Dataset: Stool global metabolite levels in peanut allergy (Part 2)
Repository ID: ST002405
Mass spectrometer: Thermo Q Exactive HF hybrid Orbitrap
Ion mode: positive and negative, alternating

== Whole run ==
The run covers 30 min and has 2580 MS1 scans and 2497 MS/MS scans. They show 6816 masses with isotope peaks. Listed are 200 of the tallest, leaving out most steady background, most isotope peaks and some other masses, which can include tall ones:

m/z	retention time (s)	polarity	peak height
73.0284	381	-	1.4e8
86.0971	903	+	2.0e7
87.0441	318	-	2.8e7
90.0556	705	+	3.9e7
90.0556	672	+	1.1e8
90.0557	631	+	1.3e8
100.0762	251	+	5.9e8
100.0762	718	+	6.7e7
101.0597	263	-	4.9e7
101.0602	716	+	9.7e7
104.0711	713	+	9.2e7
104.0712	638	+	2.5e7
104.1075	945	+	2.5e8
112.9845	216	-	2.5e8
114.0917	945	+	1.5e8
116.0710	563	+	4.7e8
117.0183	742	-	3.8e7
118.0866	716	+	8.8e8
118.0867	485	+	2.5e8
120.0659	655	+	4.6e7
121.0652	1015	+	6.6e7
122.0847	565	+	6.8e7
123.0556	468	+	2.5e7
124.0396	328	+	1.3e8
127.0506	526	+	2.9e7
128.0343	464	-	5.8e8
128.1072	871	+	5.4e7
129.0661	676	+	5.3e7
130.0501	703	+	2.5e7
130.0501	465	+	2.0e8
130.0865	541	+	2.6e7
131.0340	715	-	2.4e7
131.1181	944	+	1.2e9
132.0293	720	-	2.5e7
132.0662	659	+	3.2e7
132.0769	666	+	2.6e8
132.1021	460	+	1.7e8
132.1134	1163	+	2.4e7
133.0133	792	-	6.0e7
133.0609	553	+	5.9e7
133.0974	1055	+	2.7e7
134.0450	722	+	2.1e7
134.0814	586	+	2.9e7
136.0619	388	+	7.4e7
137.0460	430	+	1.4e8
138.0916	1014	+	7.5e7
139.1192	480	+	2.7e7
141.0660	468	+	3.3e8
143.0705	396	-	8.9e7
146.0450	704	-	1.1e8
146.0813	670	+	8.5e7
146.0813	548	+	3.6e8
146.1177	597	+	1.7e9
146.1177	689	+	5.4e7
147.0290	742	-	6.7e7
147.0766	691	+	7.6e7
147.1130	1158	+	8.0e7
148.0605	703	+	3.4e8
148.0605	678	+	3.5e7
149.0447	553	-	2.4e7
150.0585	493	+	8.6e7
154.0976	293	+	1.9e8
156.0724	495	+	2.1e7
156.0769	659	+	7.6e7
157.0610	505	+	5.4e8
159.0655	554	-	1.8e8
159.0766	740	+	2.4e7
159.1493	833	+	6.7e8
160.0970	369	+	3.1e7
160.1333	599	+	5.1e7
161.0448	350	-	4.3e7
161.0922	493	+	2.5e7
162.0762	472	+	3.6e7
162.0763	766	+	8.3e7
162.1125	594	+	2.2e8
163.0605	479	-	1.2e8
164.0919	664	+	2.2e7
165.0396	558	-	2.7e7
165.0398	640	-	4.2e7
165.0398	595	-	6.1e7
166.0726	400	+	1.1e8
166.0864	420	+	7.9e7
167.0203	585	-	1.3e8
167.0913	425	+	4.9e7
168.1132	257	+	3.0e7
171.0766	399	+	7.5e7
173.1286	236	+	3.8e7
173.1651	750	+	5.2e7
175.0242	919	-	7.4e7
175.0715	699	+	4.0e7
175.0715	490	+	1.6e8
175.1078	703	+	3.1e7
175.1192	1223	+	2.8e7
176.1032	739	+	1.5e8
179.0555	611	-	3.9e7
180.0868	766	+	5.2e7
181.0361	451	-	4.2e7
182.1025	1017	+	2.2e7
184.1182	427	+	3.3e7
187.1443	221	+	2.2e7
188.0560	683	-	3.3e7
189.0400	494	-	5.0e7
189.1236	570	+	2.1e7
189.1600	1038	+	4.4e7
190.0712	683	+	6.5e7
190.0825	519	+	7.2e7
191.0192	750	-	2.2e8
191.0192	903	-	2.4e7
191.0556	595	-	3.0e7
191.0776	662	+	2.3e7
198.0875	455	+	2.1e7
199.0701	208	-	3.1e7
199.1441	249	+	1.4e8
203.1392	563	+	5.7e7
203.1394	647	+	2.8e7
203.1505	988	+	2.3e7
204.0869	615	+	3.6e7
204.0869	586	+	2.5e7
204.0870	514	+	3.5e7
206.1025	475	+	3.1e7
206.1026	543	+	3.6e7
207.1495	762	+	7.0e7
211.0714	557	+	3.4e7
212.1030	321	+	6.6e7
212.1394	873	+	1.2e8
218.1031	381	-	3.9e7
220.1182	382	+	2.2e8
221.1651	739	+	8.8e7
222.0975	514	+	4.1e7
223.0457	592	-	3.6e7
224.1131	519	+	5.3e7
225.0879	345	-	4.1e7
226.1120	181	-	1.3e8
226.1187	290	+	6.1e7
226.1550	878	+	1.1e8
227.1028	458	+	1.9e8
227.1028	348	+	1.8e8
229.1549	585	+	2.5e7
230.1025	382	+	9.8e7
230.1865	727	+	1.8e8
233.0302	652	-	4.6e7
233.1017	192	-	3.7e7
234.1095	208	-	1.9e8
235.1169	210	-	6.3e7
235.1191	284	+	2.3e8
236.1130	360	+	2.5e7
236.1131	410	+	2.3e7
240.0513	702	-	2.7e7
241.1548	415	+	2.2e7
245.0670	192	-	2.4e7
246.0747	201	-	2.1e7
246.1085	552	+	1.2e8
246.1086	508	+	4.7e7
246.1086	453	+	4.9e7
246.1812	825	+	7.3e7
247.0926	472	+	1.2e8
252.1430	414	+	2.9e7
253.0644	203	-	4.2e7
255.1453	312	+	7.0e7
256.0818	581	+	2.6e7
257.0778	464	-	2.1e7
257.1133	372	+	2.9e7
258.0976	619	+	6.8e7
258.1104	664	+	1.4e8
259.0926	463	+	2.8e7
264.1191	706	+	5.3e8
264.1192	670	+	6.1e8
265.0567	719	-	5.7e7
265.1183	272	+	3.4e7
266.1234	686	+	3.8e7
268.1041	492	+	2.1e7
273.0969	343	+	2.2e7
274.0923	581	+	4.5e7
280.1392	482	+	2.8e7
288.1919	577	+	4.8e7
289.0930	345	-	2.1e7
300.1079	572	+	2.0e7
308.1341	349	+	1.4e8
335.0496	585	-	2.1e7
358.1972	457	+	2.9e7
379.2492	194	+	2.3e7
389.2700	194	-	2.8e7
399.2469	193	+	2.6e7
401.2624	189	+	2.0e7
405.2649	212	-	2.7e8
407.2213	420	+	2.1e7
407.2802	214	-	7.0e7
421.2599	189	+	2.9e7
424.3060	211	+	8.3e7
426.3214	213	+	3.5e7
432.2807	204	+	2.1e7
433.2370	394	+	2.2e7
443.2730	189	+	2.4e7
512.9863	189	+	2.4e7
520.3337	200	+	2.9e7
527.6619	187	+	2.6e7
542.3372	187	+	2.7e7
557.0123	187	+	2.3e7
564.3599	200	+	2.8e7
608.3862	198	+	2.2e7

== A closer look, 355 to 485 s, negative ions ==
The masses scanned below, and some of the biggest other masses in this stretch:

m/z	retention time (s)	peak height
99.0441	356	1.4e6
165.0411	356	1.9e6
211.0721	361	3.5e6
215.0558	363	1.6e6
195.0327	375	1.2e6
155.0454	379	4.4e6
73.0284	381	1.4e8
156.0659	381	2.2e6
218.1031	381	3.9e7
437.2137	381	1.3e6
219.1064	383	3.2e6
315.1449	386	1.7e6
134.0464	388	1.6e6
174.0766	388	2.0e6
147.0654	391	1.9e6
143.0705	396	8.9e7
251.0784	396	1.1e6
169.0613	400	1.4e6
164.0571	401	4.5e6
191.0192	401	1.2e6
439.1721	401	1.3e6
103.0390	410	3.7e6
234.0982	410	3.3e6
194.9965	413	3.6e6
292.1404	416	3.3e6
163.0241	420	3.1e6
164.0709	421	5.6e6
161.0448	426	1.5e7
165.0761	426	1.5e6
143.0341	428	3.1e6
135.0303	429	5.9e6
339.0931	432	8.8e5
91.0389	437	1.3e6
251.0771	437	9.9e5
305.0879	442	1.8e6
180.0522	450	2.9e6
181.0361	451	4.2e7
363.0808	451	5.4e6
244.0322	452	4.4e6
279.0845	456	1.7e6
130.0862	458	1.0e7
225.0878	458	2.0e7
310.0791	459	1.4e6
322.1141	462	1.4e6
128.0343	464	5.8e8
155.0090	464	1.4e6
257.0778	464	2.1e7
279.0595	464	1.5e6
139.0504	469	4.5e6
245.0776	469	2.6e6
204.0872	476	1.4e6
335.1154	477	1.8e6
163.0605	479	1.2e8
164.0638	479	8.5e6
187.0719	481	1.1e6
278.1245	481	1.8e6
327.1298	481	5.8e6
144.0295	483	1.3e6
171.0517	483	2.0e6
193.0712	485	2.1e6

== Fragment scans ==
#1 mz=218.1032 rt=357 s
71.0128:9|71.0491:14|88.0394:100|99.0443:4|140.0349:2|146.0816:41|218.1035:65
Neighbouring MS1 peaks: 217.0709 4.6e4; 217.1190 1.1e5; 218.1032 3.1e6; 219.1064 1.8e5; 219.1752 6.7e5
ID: pantothenic acid, C9H17NO5, [M-H]-, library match (level 2). SMILES CC(C)(CO)C(O)C(=O)NCCC(=O)O.
Peaks: 99.0443 C5H7O2-; 146.0816 C6H12NO3- (piece *NC(=O)C(O)C(C)(C)CO); 218.1035 precursor

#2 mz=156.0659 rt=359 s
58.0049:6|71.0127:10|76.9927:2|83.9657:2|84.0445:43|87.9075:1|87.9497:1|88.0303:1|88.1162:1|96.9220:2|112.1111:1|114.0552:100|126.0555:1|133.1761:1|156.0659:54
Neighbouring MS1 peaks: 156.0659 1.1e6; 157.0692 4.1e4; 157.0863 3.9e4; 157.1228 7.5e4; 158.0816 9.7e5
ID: Tentative composition C7H10NO3-. Estimated probability 0.55. Class: Carboxylic acids and derivatives. May be an in-source fragment.
Peaks: 84.0445 C4H6NO- (C3H4O2 lost); 114.0552 C5H8NO2- (C2H2O lost); 156.0659 precursor

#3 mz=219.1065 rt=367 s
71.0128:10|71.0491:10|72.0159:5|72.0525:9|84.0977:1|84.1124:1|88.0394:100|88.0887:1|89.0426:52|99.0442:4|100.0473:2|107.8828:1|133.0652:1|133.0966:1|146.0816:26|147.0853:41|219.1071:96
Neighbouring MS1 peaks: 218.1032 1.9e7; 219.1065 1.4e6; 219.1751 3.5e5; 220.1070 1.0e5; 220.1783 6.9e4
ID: [M-H]- of C9H17NO5, probably pantothenic acid, CC(C)(CO)C(O)C(=O)NCCC(=O)O. What was isolated is the M+1 isotope of that ion. Estimated probability 0.71.

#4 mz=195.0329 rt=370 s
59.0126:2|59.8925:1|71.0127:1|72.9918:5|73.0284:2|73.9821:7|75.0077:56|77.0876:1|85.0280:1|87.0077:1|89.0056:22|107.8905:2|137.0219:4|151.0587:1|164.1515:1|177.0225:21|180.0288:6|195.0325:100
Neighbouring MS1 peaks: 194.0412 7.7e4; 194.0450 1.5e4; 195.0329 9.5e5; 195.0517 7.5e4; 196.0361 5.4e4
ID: Tentative composition C6H11O5S-.

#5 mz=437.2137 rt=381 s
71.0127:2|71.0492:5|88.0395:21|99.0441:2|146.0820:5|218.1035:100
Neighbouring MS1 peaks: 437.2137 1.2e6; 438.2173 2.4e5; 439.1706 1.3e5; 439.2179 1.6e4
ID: This mass peaks at the same time as that of scan 1, and together they fit one molecule, C9H17NO5, as [M-H]- there and [2M-H]- here. So this ion is probably C18H33N2O10-.
Peaks: 88.0395 C3H6NO2-; 146.0820 C6H12NO3-; 218.1035 C9H16NO5-

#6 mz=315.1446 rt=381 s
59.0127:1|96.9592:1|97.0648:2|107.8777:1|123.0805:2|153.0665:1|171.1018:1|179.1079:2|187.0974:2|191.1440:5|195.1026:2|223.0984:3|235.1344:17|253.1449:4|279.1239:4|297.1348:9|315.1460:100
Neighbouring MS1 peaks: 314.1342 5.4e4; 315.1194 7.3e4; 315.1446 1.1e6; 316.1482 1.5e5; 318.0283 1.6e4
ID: Likely formula C15H24O7 ([M-H]-, ion C15H23O7-). Estimated probability 0.99.
Peaks: 179.1079 C11H15O2-; 187.0974 C9H15O4-; 191.1440 C13H19O-; 195.1026 C11H15O3-; 223.0984 C12H15O4- (C3H8O3 lost); 235.1344 C14H19O3- (CH4O4 lost); 253.1449 C14H21O4- (CH2O3 lost); 279.1239 C15H19O5- (2 H2O lost); 297.1348 C15H21O6- (H2O lost); 315.1460 precursor

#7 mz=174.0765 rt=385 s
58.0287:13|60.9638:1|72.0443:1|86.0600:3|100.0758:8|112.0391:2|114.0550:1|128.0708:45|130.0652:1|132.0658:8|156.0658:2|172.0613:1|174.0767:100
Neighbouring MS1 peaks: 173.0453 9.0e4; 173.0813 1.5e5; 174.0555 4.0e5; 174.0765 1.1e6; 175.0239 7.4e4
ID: Mass differences fit C2H2O to 132.0658, CH2O2 to 128.0708, C2H2O3 to 100.0758. Ranked ion formulas (unconfirmed): C7H12NO4- 0.91. Under C7H12NO4-: assigned ions: 132.0658 C5H10NO3-, 128.0708 C6H10NO2-.

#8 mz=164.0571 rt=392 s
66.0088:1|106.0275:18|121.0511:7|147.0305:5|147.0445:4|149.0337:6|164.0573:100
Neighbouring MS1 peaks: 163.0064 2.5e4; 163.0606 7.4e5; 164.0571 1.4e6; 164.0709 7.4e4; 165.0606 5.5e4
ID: Probably not a sample metabolite as such: magnesium adduct ion, MgC7H10NO2-. Estimated probability 0.58.

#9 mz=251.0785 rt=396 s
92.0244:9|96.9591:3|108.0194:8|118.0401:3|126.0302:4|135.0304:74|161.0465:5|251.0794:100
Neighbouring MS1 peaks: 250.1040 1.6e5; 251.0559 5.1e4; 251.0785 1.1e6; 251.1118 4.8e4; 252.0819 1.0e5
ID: Putatively Deoxyinosine (C10H12N4O4, [M-H]-): C1(CO)OC(n2cnc3c(=O)[nH]cnc32)CC1O.
Peaks: 126.0302 C4H4N3O2-; 135.0304 C5H3N4O- (piece *n1cnc2c(=O)[nH]cnc21); 161.0465 C7H5N4O- (C3H6O3 lost); 251.0794 precursor

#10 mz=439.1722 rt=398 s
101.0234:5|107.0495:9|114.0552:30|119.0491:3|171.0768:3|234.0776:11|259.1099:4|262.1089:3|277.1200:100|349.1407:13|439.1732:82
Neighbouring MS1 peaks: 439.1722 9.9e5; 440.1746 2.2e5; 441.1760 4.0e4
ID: Likely formula C20H28N2O9 ([M-H]-, ion C20H27N2O9-). Estimated probability 0.98. Class: Carboxylic acids and derivatives.
Ranked candidates for C20H28N2O9 [M-H]-: 12% NC(Cc1ccc(O)cc1)C(=O)N1CCCC1C(=O)OCC1OC(O)C(O)C(O)C1O; 8% O=C(CNC(Cc1ccc(O)cc1)C(=O)N1CCCC1C(=O)O)C(O)C(O)C(O)CO (in silico); 5% O=C(O)C1CCCN1C(=O)C(Cc1ccc(O)cc1)NCC1(O)OC(CO)C(O)C1O (in silico); 75% not listed
Peaks: 107.0495 C7H7O-; 114.0552 C5H8NO2-; 234.0776 C12H12NO4-; 277.1200 C14H17N2O4-; 349.1407 C17H21N2O6- (C3H6O3 lost); 439.1732 precursor

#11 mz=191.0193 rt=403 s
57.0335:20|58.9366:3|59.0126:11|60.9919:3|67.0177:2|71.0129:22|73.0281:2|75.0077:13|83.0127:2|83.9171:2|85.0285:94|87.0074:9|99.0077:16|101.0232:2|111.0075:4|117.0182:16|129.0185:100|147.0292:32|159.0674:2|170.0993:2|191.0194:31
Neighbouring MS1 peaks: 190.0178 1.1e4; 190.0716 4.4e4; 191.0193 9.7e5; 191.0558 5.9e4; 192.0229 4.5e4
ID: Tentative composition C6H7O7-. The call may need more than this one scan.

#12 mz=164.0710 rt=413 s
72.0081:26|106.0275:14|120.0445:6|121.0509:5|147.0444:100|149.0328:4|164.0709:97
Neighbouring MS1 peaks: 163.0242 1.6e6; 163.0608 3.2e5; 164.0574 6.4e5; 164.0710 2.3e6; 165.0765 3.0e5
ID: Phenylalanine, NC(Cc1ccccc1)C(=O)O; C9H11NO2, [M-H]-. No standard was run. Estimated probability 0.94. Class: Carboxylic acids and derivatives.
Ranked candidates for C9H11NO2 [M-H]-: 94% Phenylalanine, NC(Cc1ccccc1)C(=O)O; 6% not listed
Peaks: 147.0444 C9H7O2- (NH3 lost); 164.0709 precursor

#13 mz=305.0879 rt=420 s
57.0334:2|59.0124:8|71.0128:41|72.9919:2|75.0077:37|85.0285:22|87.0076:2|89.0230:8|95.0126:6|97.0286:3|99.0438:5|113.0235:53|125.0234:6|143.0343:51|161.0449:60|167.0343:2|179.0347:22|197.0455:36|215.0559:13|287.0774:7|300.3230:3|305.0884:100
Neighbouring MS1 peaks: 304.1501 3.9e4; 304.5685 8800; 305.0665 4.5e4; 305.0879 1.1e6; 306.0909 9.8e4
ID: Likely formula C12H18O9 ([M-H]-, ion C12H17O9-). Estimated probability 0.91.
Peaks: 97.0286 C5H5O2-; 113.0235 C5H5O3-; 143.0343 C6H7O4-; 161.0449 C6H9O5-; 179.0347 C9H7O4-; 197.0455 C9H9O5-; 215.0559 C9H11O6- (C3H6O3 lost); 287.0774 C12H15O8- (H2O lost); 305.0884 precursor

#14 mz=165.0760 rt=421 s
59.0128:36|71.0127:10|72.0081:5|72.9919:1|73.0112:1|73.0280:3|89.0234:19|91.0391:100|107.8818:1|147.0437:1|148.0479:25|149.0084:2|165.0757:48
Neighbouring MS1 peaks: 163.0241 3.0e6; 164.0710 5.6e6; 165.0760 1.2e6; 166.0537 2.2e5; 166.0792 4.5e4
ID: Tentative composition C9H10NO2-. What was isolated is the M+1 isotope of that ion.

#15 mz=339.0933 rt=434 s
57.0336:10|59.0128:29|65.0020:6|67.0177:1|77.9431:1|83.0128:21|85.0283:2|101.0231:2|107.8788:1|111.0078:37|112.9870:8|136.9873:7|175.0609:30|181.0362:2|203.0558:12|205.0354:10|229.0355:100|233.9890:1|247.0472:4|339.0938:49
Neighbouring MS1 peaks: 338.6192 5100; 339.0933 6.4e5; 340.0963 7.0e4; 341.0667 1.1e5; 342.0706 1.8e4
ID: Likely formula C12H20O11 ([M-H]-, ion C12H19O11-). Estimated probability 0.98.
Ranked candidates for C12H20O11 [M-H]-: 31% O=C(CC(O)(CC(=O)OCC(O)CO)C(=O)O)OCC(O)CO; 14% O=C(O)CC(O)(CC(=O)OCC(O)CO)C(=O)OCC(O)CO; 55% not listed
Peaks: 57.0336 C3H5O-; 175.0609 C7H11O5-; 203.0558 C8H11O6-; 205.0354 C7H9O7-; 229.0355 C9H9O7-; 247.0472 C9H11O8- (C3H8O3 lost); 339.0938 precursor

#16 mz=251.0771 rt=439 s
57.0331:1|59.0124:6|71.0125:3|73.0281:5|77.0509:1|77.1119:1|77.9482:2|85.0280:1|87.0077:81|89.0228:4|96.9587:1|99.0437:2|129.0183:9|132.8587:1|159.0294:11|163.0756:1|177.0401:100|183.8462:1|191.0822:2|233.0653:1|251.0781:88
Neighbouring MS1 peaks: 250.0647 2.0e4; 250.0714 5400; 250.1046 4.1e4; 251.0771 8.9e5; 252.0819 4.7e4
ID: Tentative composition C9H15O8-. Estimated probability 0.75.
Peaks: 159.0294 C6H7O5- (C3H8O3 lost); 177.0401 C6H9O6- (C3H6O2 lost); 251.0781 precursor

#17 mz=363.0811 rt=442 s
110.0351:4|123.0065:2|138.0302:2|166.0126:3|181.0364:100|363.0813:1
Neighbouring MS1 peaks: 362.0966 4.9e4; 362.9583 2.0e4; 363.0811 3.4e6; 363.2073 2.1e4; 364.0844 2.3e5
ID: Ion formula C12H11N8O6-; adduct and structure open. Another ion of the same compound would help confirm this. Estimated probability 0.98.
Peaks: 181.0364 C6H5N4O3-; 363.0813 precursor

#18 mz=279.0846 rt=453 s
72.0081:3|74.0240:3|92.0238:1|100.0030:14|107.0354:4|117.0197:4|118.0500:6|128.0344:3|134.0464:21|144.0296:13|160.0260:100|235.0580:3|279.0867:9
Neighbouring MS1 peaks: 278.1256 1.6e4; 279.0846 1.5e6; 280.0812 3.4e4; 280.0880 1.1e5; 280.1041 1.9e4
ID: [M-H]- of C10H12N6O4; best candidate, uncertain: 3-hydroxy-2-(7H-purin-6-ylcarbamoylamino)butanoic acid, CC(O)C(NC(=O)Nc1ncnc2nc[nH]c12)C(=O)O. Estimated probability 0.52.
Ranked candidates for C10H12N6O4 [M-H]-: 52% 3-hydroxy-2-(7H-purin-6-ylcarbamoylamino)butanoic acid, CC(O)C(NC(=O)Nc1ncnc2nc[nH]c12)C(=O)O; 5% CC(O)C(NC(=O)Nc1ncnc2[nH]ncc12)C(=O)O; 43% not listed
Peaks: 144.0296 C5H6NO4-; 279.0867 precursor

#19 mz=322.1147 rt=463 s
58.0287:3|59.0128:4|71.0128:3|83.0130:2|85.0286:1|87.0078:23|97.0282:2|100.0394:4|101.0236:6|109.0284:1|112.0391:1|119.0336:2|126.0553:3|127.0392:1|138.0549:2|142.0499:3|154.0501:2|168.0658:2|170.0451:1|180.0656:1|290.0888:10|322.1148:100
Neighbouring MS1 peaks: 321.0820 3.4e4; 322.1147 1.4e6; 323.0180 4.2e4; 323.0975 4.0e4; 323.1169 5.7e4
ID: Ion formula C12H20NO9-; adduct and structure open.

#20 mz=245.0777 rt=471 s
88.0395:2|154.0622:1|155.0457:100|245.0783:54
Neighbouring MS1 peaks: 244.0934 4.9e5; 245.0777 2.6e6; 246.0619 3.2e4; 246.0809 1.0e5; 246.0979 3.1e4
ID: Ion formula C9H13N2O6-; adduct and structure open. Estimated probability 0.92.
Peaks: 155.0457 C6H7N2O3- (C3H6O3 lost); 245.0783 precursor

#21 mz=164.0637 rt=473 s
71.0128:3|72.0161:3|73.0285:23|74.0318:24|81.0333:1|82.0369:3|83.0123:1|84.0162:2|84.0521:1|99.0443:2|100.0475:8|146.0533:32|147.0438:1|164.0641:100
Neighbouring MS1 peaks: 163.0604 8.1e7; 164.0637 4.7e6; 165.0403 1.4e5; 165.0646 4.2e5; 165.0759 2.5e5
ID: Mass differences fit H2O to 146.0533, CH2O2 + H2O to 100.0475.

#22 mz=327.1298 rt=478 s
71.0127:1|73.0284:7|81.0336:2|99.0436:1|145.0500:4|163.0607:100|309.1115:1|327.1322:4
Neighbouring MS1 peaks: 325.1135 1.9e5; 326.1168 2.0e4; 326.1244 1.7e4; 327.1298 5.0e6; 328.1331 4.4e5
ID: Ion formula C12H23O10-; adduct and structure open. Estimated probability 0.99.
Peaks: 163.0607 C6H11O5-; 327.1322 precursor

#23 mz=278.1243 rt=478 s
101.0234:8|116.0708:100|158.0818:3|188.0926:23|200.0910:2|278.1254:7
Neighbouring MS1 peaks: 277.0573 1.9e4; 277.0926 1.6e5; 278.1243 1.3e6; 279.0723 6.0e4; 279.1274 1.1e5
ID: Ion formula C11H20NO7-; adduct and structure open. Estimated probability 1.00.
Peaks: 116.0708 C5H10NO2-; 188.0926 C8H14NO4- (C3H6O3 lost); 278.1254 precursor

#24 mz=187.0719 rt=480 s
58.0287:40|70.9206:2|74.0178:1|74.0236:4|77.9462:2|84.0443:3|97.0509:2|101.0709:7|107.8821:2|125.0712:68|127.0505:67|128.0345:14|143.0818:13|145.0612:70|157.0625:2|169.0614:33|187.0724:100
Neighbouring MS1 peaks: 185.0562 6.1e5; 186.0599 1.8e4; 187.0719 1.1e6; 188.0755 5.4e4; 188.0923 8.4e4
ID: [M-H]- of Aceglutamide (C7H12N2O4); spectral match. CC(=O)NC(CCC(N)=O)C(=O)O.
Peaks: 125.0712 C6H9N2O- (CH2O3 lost); 127.0505 C5H7N2O2- (C2H4O2 lost); 128.0345 C5H6NO3- (C2H5NO lost); 143.0818 C6H11N2O2- (CO2 lost); 145.0612 C5H9N2O3- (C2H2O lost); 169.0614 C7H9N2O3- (H2O lost); 187.0724 precursor

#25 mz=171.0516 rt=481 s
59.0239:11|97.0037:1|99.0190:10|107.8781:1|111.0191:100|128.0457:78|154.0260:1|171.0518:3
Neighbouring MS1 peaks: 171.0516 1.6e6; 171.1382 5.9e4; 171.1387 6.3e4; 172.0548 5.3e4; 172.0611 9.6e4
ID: Mass differences fit HNCO to 128.0457. Small ions: 111.0191 C4H3N2O2-.

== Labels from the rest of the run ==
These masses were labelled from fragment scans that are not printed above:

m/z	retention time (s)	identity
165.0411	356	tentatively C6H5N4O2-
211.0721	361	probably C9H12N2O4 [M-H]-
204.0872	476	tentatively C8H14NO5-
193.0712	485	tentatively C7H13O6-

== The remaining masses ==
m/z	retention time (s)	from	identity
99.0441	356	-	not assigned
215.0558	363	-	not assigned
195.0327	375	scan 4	tentatively C6H11O5S-
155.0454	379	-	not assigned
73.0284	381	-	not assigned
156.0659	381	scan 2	tentatively C7H10NO3-
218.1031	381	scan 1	putatively pantothenic acid, C9H17NO5 [M-H]-
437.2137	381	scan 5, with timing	probably [2M-H]- of the molecule that gives 218.1031 (putatively pantothenic acid)
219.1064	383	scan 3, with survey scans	probably an isotope peak of 218.1031
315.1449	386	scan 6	probably C15H24O7 [M-H]-
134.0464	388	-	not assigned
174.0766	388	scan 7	not assigned
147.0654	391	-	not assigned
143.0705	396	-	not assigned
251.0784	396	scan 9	putatively Deoxyinosine, C10H12N4O4 [M-H]-
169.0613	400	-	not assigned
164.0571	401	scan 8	probably a magnesium adduct ion
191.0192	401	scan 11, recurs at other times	tentatively C6H7O7- (perhaps background, or a peak's tail)
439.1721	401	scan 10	probably C20H28N2O9 [M-H]-
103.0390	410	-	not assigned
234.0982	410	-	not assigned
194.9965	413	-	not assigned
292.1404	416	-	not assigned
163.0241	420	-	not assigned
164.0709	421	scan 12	Phenylalanine, C9H11NO2 [M-H]-
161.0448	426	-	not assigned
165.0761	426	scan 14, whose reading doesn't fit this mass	not assigned
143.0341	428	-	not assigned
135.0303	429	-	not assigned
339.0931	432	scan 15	probably C12H20O11 [M-H]-
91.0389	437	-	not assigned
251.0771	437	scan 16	tentatively C9H15O8-
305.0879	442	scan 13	probably C12H18O9 [M-H]-
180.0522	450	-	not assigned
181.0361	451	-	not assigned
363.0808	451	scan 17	probably C12H11N8O6-
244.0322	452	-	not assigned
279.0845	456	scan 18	tentatively 3-hydroxy-2-(7H-purin-6-ylcarbamoylamino)butanoic acid, C10H12N6O4 [M-H]-
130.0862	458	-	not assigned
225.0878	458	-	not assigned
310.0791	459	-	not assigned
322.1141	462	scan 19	probably C12H20NO9-
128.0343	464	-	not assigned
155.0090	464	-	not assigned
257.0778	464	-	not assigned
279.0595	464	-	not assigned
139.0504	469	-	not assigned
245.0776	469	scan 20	C9H13N2O6-
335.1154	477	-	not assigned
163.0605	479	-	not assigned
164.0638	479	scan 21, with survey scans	probably an isotope peak of 163.0605
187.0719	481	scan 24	putatively Aceglutamide, C7H12N2O4 [M-H]-
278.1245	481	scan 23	C11H20NO7-
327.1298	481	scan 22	C12H23O10-
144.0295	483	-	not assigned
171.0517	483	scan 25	not assigned

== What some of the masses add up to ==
- At 381 s, 2 masses probably come from one molecule, putatively pantothenic acid (C9H17NO5): 218.1031 [M-H]- and 437.2137 [2M-H]-.